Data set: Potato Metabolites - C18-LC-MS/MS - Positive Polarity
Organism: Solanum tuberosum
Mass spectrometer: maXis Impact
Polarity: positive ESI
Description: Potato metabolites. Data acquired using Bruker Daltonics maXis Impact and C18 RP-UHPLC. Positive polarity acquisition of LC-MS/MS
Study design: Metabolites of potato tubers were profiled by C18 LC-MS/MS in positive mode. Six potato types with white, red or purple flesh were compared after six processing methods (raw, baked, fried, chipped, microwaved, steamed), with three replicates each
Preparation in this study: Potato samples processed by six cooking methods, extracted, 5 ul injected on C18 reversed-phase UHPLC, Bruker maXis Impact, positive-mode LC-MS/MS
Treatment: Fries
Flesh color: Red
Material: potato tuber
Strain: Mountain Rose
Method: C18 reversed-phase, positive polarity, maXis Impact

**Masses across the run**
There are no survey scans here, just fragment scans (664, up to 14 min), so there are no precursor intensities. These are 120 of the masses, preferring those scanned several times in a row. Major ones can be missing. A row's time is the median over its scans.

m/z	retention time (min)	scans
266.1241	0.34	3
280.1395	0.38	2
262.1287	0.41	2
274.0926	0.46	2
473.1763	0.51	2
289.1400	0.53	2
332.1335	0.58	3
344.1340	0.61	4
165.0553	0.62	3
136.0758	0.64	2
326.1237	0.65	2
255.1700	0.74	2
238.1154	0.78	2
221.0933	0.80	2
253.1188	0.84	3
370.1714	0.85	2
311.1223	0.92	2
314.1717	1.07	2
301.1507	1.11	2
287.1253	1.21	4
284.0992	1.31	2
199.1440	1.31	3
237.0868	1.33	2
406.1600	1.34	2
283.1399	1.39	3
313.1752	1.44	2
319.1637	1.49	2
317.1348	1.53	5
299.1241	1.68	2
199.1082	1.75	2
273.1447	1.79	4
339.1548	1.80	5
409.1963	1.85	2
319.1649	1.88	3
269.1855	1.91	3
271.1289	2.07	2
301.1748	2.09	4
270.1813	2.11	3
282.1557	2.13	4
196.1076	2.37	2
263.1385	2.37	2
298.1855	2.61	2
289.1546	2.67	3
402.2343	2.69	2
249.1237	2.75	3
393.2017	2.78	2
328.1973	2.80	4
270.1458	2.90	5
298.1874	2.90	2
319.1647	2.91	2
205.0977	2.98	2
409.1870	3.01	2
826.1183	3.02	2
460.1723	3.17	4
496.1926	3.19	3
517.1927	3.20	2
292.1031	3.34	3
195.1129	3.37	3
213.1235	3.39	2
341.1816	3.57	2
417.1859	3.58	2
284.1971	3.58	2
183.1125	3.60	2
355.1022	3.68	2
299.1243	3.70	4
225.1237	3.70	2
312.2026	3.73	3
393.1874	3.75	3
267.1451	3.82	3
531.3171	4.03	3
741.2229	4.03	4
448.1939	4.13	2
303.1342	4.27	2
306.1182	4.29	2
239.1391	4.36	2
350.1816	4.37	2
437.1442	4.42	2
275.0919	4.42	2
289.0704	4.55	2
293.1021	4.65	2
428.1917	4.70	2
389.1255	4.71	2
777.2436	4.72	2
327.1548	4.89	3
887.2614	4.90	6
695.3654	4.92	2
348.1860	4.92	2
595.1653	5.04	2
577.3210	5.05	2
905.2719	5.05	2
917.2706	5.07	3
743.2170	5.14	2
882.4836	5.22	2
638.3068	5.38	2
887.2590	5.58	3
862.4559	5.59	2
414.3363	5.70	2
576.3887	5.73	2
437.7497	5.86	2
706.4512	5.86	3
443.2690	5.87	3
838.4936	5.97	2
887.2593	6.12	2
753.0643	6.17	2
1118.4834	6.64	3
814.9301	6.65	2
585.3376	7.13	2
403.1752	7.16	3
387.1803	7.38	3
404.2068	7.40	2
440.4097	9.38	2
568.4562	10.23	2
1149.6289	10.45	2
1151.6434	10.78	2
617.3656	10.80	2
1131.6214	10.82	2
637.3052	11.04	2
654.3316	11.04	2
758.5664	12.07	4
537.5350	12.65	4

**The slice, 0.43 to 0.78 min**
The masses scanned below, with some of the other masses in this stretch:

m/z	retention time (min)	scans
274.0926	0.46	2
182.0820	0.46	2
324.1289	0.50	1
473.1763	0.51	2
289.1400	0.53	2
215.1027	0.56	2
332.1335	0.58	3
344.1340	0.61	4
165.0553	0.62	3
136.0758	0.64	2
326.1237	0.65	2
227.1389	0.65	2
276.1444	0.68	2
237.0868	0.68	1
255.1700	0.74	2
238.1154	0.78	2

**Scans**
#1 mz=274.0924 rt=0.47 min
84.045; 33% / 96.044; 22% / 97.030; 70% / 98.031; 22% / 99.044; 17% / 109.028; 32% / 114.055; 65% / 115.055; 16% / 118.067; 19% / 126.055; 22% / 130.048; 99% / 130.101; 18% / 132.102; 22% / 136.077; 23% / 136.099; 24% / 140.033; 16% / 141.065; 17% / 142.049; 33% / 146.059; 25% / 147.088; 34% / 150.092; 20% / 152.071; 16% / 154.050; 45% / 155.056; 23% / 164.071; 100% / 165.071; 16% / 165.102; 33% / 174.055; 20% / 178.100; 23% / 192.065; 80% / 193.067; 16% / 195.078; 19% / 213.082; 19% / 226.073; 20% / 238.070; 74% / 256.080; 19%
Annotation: Likely formula C11H15NO7 ([M+H]+, ion C11H16NO7+).
Candidates for C11H17NO8 [M+H-H2O]+, with the chance of each: O=C(O)C1CCC(=O)N1CC1(O)OCC(O)C(O)C1O 0.08 | N-Fructosyl pyroglutamate, O=C(O)C1CCC(=O)N1CC1(O)OC(CO)C(O)C1O 0.07 | not listed 0.85
Assigned peaks: 84.045 C4H6NO+ (C7H10O6 lost) | 96.044 C5H6NO+ (C6H10O6 lost) | 99.044 C5H7O2+ (C6H9NO5 lost) | 109.028 C6H5O2+ (C5H11NO5 lost) | 114.055 C5H8NO2+ (C6H8O5 lost) | 115.055 C9H7+ | 126.055 C6H8NO2+ (C5H8O5 lost) | 140.033 C6H6NO3+ (C5H10O4 lost) | 142.049 C6H8NO3+ (C5H8O4 lost) | 146.059 C9H8NO+ | 150.092 C9H12NO+ (C2H4O6 lost) | 152.071 C8H10NO2+ (C3H6O5 lost) | 154.050 C7H8NO3+ (C4H8O4 lost) | 155.056 C4H11O6+ (C7H5NO lost) | 164.071 C9H10NO2+ (C2H6O5 lost) | 174.055 C10H8NO2+ | 192.065 C10H10NO3+ | 238.070 C11H12NO5+ (2 H2O lost) | 256.080 C11H14NO6+ (H2O lost)

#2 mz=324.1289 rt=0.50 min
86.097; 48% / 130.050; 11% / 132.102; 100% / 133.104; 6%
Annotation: Candidate ion formulas, none certain: C12H22NO9+ 0.79. Assuming C12H22NO9+: fragment formulas: 132.102 C6H14NO2+, 130.050 C5H8NO3+, 86.097 C5H12N+.

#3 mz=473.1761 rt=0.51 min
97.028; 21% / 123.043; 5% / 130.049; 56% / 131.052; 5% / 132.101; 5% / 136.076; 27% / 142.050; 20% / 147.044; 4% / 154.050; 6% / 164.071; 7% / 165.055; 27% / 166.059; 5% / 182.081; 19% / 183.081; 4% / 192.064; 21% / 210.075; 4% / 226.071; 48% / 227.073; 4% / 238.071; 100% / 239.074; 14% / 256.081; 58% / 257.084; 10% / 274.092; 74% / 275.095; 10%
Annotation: Best ion formula, uncertain: C20H29N2O11+.
Assigned peaks: 97.028 C5H5O2+ | 123.043 C7H7O2+ | 130.049 C5H8NO3+ | 132.101 C6H14NO2+ | 136.076 C8H10NO+ | 142.050 C6H8NO3+ | 147.044 C9H7O2+ | 154.050 C7H8NO3+ | 164.071 C9H10NO2+ | 165.055 C9H9O3+ | 182.081 C9H12NO3+ | 183.081 C13H11O+ | 192.064 C10H10NO3+ | 210.075 C10H12NO4+ | 226.071 C10H12NO5+ | 238.071 C11H12NO5+ | 256.081 C11H14NO6+ | 274.092 C11H16NO7+ (C9H13NO4 lost)

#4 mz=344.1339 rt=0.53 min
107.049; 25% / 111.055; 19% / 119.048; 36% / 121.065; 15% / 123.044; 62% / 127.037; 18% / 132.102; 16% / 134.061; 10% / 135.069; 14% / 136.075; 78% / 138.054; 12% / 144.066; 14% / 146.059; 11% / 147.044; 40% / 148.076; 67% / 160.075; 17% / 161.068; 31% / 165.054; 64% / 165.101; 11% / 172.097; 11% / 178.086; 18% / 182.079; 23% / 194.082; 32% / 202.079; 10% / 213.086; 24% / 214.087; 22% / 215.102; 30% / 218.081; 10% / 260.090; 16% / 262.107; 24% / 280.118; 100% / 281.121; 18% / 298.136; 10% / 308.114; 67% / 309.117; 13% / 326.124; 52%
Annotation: Likely N-Fructosyl tyrosine, O=C(O)C(Cc1ccc(O)cc1)NCC1(O)OC(CO)C(O)C1O or a close isomer (C15H21NO8, [M+H]+).
Candidates for C15H21NO8 [M+H]+, with the chance of each: N-(1-deoxy-fructopyranos-1-yl)-tyrosine betaine, O=C(O)C(Cc1ccc(O)cc1)NCC1(O)OCC(O)C(O)C1O 0.16 | N-Fructosyl tyrosine, O=C(O)C(Cc1ccc(O)cc1)NCC1(O)OC(CO)C(O)C1O 0.16 | O=C(O)C(Cc1ccc(O)cc1)NCC(=O)C(O)C(O)C(O)CO 0.04 | not listed 0.64
Assigned peaks: 107.049 C7H7O+ | 121.065 C8H9O+ | 123.044 C7H7O2+ | 132.102 C6H14NO2+ | 134.061 C8H8NO+ | 136.075 C8H10NO+ | 138.054 C7H8NO2+ | 144.066 C6H10NO3+ | 146.059 C9H8NO+ (C6H14O7 lost) | 147.044 C9H7O2+ (C6H15NO6 lost) | 148.076 C9H10NO+ (C6H12O7 lost) | 160.075 C10H10NO+ (C5H12O7 lost) | 165.054 C9H9O3+ (C6H13NO5 lost) | 172.097 C8H14NO3+ (C7H8O5 lost) | 178.086 C10H12NO2+ (C5H10O6 lost) | 194.082 C10H12NO3+ (C5H10O5 lost) | 214.087 C13H12NO2+ | 218.081 C12H12NO3+ | 260.090 C14H14NO4+ | 262.107 C14H16NO4+ | 280.118 C14H18NO5+ (CH2O2 + H2O lost) | 308.114 C15H18NO6+ (2 H2O lost) | 326.124 C15H20NO7+ (H2O lost)

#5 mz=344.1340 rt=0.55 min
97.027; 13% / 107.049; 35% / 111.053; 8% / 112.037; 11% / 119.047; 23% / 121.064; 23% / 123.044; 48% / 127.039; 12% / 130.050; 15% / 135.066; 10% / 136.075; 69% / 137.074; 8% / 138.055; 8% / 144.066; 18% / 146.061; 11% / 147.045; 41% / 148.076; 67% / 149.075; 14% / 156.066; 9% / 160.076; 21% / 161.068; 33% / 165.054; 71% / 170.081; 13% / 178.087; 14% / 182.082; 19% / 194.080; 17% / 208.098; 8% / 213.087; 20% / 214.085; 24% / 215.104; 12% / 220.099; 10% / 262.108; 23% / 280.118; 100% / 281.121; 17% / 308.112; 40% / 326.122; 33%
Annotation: Likely N-Fructosyl tyrosine, O=C(O)C(Cc1ccc(O)cc1)NCC1(O)OC(CO)C(O)C1O or a close isomer (C15H21NO8, [M+H]+). Likely class: Carboxylic acids and derivatives.
Candidates for C15H21NO8 [M+H]+, with the chance of each: N-(1-deoxy-fructopyranos-1-yl)-tyrosine betaine, O=C(O)C(Cc1ccc(O)cc1)NCC1(O)OCC(O)C(O)C1O 0.16 | N-Fructosyl tyrosine, O=C(O)C(Cc1ccc(O)cc1)NCC1(O)OC(CO)C(O)C1O 0.16 | O=C(O)C(Cc1ccc(O)cc1)NCC(=O)C(O)C(O)C(O)CO 0.04 | not listed 0.64
Assigned peaks: 107.049 C7H7O+ | 121.064 C8H9O+ | 123.044 C7H7O2+ | 127.039 C6H7O3+ | 130.050 C5H8NO3+ | 135.066 C5H11O4+ | 136.075 C8H10NO+ | 138.055 C7H8NO2+ | 144.066 C6H10NO3+ | 146.061 C9H8NO+ (C6H14O7 lost) | 147.045 C9H7O2+ (C6H15NO6 lost) | 148.076 C9H10NO+ (C6H12O7 lost) | 156.066 C7H10NO3+ (C8H12O5 lost) | 160.076 C10H10NO+ (C5H12O7 lost) | 165.054 C9H9O3+ (C6H13NO5 lost) | 170.081 C8H12NO3+ (C7H10O5 lost) | 178.087 C10H12NO2+ (C5H10O6 lost) | 182.082 C9H12NO3+ (C6H10O5 lost) | 194.080 C10H12NO3+ (C5H10O5 lost) | 214.085 C13H12NO2+ | 262.108 C14H16NO4+ | 280.118 C14H18NO5+ (CH2O2 + H2O lost) | 308.112 C15H18NO6+ (2 H2O lost) | 326.122 C15H20NO7+ (H2O lost)

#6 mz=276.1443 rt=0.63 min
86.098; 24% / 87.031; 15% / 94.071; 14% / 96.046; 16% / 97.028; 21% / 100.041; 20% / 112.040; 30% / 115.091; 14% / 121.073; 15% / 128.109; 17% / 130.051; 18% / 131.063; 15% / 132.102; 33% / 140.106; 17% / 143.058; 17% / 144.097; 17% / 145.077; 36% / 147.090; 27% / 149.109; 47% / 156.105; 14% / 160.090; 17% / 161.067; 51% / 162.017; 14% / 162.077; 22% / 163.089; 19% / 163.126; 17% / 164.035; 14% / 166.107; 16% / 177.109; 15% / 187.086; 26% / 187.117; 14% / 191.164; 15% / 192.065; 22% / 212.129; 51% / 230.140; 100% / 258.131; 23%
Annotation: Best ion formula, uncertain: C12H22NO6+. This scan alone may not settle the call.

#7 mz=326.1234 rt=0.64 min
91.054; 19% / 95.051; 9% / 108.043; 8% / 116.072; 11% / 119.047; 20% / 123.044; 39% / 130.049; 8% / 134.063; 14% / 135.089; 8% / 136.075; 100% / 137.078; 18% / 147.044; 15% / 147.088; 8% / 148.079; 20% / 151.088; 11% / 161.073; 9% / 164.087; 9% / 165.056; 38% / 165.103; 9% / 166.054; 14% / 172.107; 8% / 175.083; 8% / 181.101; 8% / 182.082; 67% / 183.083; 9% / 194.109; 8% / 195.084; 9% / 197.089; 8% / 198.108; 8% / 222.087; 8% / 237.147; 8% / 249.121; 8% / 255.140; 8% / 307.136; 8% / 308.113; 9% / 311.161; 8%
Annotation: Comes out with scan 4, and the two masses fit one molecule, C15H21NO8, as [M+H]+ there and [M+H-H2O]+ here. The ion is then C15H20NO7+.
Candidates for C15H19NO7 [M+H]+, with the chance of each: CCOC(=O)C(O)CC(=O)NC(Cc1ccc(O)cc1)C(=O)O 0.07 | O=C(CCCC(O)C(=O)O)NC(Cc1ccc(O)cc1)C(=O)O (in silico) 0.04 | not listed 0.89
Assigned peaks: 91.054 C7H7+ | 108.043 C6H6NO+ | 123.044 C7H7O2+ | 130.049 C5H8NO3+ (C10H12O4 lost) | 136.075 C8H10NO+ (C7H10O6 lost) | 147.044 C9H7O2+ (C6H13NO5 lost) | 181.101 C14H13+ | 182.082 C9H12NO3+ (C6H8O4 lost) | 195.084 C7H15O6+ (C8H5NO lost) | 308.113 C15H18NO6+ (H2O lost)

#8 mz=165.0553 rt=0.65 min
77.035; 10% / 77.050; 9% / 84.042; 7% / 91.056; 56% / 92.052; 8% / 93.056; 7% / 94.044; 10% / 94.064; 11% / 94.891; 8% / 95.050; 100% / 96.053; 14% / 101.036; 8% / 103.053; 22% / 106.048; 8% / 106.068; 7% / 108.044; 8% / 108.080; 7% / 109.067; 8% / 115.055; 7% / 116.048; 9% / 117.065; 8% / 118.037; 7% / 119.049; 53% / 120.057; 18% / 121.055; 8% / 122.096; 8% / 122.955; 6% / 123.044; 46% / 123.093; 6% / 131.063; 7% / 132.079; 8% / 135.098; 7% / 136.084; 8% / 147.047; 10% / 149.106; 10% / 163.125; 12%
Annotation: Composition C9H9O3+; not identified further. This scan alone may not settle the call.
Assigned peaks: 95.050 C6H7O+ (C3H2O2 lost) | 119.049 C8H7O+ (CH2O2 lost) | 120.057 C8H8O+• | 123.044 C7H7O2+ (C2H2O lost)

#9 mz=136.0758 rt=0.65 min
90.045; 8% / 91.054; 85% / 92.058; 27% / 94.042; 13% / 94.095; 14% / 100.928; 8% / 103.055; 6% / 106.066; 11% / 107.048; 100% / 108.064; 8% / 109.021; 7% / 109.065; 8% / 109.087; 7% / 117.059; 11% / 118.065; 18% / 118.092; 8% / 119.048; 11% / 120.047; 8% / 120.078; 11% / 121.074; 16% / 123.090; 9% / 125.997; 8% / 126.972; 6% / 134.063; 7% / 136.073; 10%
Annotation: Composition C8H10NO+; not identified further. This scan alone may not settle the call.
Assigned peaks: 91.054 C7H7+ (CH3NO lost) | 94.042 C6H6O+• | 106.066 C7H8N+ (CH2O lost) | 107.048 C7H7O+ (CH3N lost) | 109.065 C7H9O+ (HCN lost) | 118.065 C8H8N+ (H2O lost)

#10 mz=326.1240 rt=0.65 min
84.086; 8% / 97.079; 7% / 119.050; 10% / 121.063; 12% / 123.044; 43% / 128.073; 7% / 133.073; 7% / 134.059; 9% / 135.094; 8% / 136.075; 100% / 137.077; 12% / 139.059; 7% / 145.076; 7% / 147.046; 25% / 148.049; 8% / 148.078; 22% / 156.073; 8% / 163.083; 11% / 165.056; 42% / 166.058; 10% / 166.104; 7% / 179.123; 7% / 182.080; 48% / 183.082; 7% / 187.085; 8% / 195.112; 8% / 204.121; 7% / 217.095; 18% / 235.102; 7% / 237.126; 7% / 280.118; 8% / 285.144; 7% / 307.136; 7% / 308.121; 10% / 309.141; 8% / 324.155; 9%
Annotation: Elutes with scan 4, and together they fit one molecule, C15H21NO8, as [M+H]+ there and [M+H-H2O]+ here. The ion is then C15H20NO7+.
Assigned peaks: 123.044 C7H7O2+ | 134.059 C8H8NO+ (C7H12O6 lost) | 136.075 C8H10NO+ (C7H10O6 lost) | 139.059 C4H11O5+ (C11H9NO2 lost) | 182.080 C9H12NO3+ (C6H8O4 lost) | 280.118 C14H18NO5+ (CH2O2 lost)

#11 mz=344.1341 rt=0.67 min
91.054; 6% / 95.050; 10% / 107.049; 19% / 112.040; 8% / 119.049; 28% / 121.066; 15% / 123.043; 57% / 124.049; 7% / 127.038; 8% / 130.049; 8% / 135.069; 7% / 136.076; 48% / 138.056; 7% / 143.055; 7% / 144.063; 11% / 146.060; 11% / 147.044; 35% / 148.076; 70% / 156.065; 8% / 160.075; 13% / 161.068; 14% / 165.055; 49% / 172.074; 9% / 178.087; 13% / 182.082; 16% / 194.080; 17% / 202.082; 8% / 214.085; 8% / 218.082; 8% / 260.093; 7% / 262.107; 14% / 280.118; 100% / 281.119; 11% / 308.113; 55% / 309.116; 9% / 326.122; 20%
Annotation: Likely N-Fructosyl tyrosine, O=C(O)C(Cc1ccc(O)cc1)NCC1(O)OC(CO)C(O)C1O or a close isomer (C15H21NO8, [M+H]+).
Candidates for C15H21NO8 [M+H]+, with the chance of each: N-(1-deoxy-fructopyranos-1-yl)-tyrosine betaine, O=C(O)C(Cc1ccc(O)cc1)NCC1(O)OCC(O)C(O)C1O 0.16 | N-Fructosyl tyrosine, O=C(O)C(Cc1ccc(O)cc1)NCC1(O)OC(CO)C(O)C1O 0.16 | O=C(O)C(Cc1ccc(O)cc1)NCC(=O)C(O)C(O)C(O)CO 0.04 | not listed 0.64
Assigned peaks: 91.054 C7H7+ | 95.050 C6H7O+ | 107.049 C7H7O+ | 119.049 C8H7O+ | 121.066 C8H9O+ | 123.043 C7H7O2+ | 127.038 C6H7O3+ | 130.049 C5H8NO3+ | 136.076 C8H10NO+ | 138.056 C7H8NO2+ | 146.060 C9H8NO+ (C6H14O7 lost) | 147.044 C9H7O2+ (C6H15NO6 lost) | 148.076 C9H10NO+ (C6H12O7 lost) | 156.065 C7H10NO3+ (C8H12O5 lost) | 160.075 C10H10NO+ (C5H12O7 lost) | 165.055 C9H9O3+ (C6H13NO5 lost) | 172.074 C11H10NO+ | 182.082 C9H12NO3+ (C6H10O5 lost) | 194.080 C10H12NO3+ (C5H10O5 lost) | 214.085 C13H12NO2+ | 218.082 C12H12NO3+ | 260.093 C14H14NO4+ | 262.107 C14H16NO4+ | 280.118 C14H18NO5+ (CH2O2 + H2O lost) | 308.113 C15H18NO6+ (2 H2O lost) | 326.122 C15H20NO7+ (H2O lost)

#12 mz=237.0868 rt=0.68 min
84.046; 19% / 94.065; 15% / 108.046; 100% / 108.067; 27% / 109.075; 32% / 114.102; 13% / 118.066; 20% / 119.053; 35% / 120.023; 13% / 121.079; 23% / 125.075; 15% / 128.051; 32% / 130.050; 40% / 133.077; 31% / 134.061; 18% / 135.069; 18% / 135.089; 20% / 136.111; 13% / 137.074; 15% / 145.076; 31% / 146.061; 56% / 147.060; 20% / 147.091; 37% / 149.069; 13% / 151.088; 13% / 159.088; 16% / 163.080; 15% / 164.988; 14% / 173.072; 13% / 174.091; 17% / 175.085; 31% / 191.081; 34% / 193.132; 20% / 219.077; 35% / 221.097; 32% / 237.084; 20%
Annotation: Likely formula C11H12N2O4 ([M+H]+, ion C11H13N2O4+).

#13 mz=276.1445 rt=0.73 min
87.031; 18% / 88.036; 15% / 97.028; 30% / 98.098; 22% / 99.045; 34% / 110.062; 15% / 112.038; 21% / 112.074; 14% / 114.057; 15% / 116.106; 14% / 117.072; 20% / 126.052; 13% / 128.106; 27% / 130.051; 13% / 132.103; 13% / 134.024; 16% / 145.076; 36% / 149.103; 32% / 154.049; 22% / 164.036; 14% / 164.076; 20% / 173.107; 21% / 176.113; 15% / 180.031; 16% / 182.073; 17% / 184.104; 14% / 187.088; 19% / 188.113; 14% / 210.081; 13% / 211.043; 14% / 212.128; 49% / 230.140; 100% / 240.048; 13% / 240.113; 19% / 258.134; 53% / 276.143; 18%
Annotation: Best ion formula, uncertain: C12H22NO6+. This scan alone may not settle the call.

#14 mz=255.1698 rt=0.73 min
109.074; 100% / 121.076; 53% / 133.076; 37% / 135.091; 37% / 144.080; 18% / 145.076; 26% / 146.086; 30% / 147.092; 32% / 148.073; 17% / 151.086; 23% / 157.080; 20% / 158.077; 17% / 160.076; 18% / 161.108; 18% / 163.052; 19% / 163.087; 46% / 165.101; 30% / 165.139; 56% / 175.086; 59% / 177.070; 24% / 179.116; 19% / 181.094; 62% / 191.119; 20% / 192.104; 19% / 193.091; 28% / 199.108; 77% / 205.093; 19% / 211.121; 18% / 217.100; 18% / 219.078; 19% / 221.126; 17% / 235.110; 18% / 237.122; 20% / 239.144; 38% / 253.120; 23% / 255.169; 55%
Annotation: Losses from the precursor: C4H8 to 199.108. By mass alone: 165.139 C10H17N2+, 135.091 C8H11N2+.

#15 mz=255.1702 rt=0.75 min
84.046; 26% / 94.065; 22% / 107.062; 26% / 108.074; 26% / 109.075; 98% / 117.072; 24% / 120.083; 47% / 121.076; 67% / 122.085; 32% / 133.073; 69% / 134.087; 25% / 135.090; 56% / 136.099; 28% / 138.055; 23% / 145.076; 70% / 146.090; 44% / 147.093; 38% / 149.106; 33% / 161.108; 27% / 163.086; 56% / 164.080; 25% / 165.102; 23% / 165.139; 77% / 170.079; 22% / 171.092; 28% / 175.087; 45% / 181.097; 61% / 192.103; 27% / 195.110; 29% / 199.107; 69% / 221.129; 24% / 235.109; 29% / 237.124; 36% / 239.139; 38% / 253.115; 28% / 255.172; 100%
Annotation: Best ion formula, uncertain: C13H23N2O3+.
Assigned peaks: 94.065 C6H8N+ (C7H15NO3 lost) | 109.075 C6H9N2+ (C7H14O3 lost) | 121.076 C7H9N2+ (C6H14O3 lost) | 122.085 C7H10N2+• | 135.090 C8H11N2+ (C5H12O3 lost) | 136.099 C8H12N2+• | 138.055 C7H8NO2+ (C6H15NO lost) | 149.106 C9H13N2+ (C4H10O3 lost) | 161.108 C10H13N2+ | 165.102 C9H13N2O+ (C4H10O2 lost) | 165.139 C10H17N2+ (C3H6O3 lost) | 171.092 C11H11N2+ | 175.087 C10H11N2O+ | 181.097 C9H13N2O2+ (C4H10O lost) | 192.103 C11H14NO2+ | 199.107 C9H15N2O3+ (C4H8 lost) | 221.129 C12H17N2O2+ | 239.139 C12H19N2O3+ (CH4 lost) | 255.172 precursor

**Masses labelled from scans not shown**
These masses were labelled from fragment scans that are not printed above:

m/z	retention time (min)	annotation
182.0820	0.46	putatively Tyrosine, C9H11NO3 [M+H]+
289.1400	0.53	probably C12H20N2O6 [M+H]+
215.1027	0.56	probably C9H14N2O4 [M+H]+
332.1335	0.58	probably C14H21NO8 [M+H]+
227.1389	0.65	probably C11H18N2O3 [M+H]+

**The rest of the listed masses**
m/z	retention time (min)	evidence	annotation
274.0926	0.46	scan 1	probably C11H15NO7 [M+H]+
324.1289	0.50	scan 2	unknown
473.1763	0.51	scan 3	tentatively C20H29N2O11+
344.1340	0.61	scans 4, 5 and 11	likely N-Fructosyl tyrosine or an isomer, C15H21NO8 [M+H]+
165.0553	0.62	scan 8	probably C9H9O3+
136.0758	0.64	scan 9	probably C8H10NO+
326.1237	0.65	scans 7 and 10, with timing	probably [M+H-H2O]+ of the molecule that gives 344.1340 (likely N-Fructosyl tyrosine or an isomer)
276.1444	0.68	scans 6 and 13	tentatively C12H22NO6+
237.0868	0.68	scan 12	probably C11H12N2O4 [M+H]+
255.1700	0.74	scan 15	tentatively C13H23N2O3+
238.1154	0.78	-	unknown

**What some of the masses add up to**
- At 0.61 min, 2 masses probably come from one molecule, likely N-Fructosyl tyrosine or an isomer (C15H21NO8): 344.1340 [M+H]+ and 326.1237 [M+H-H2O]+.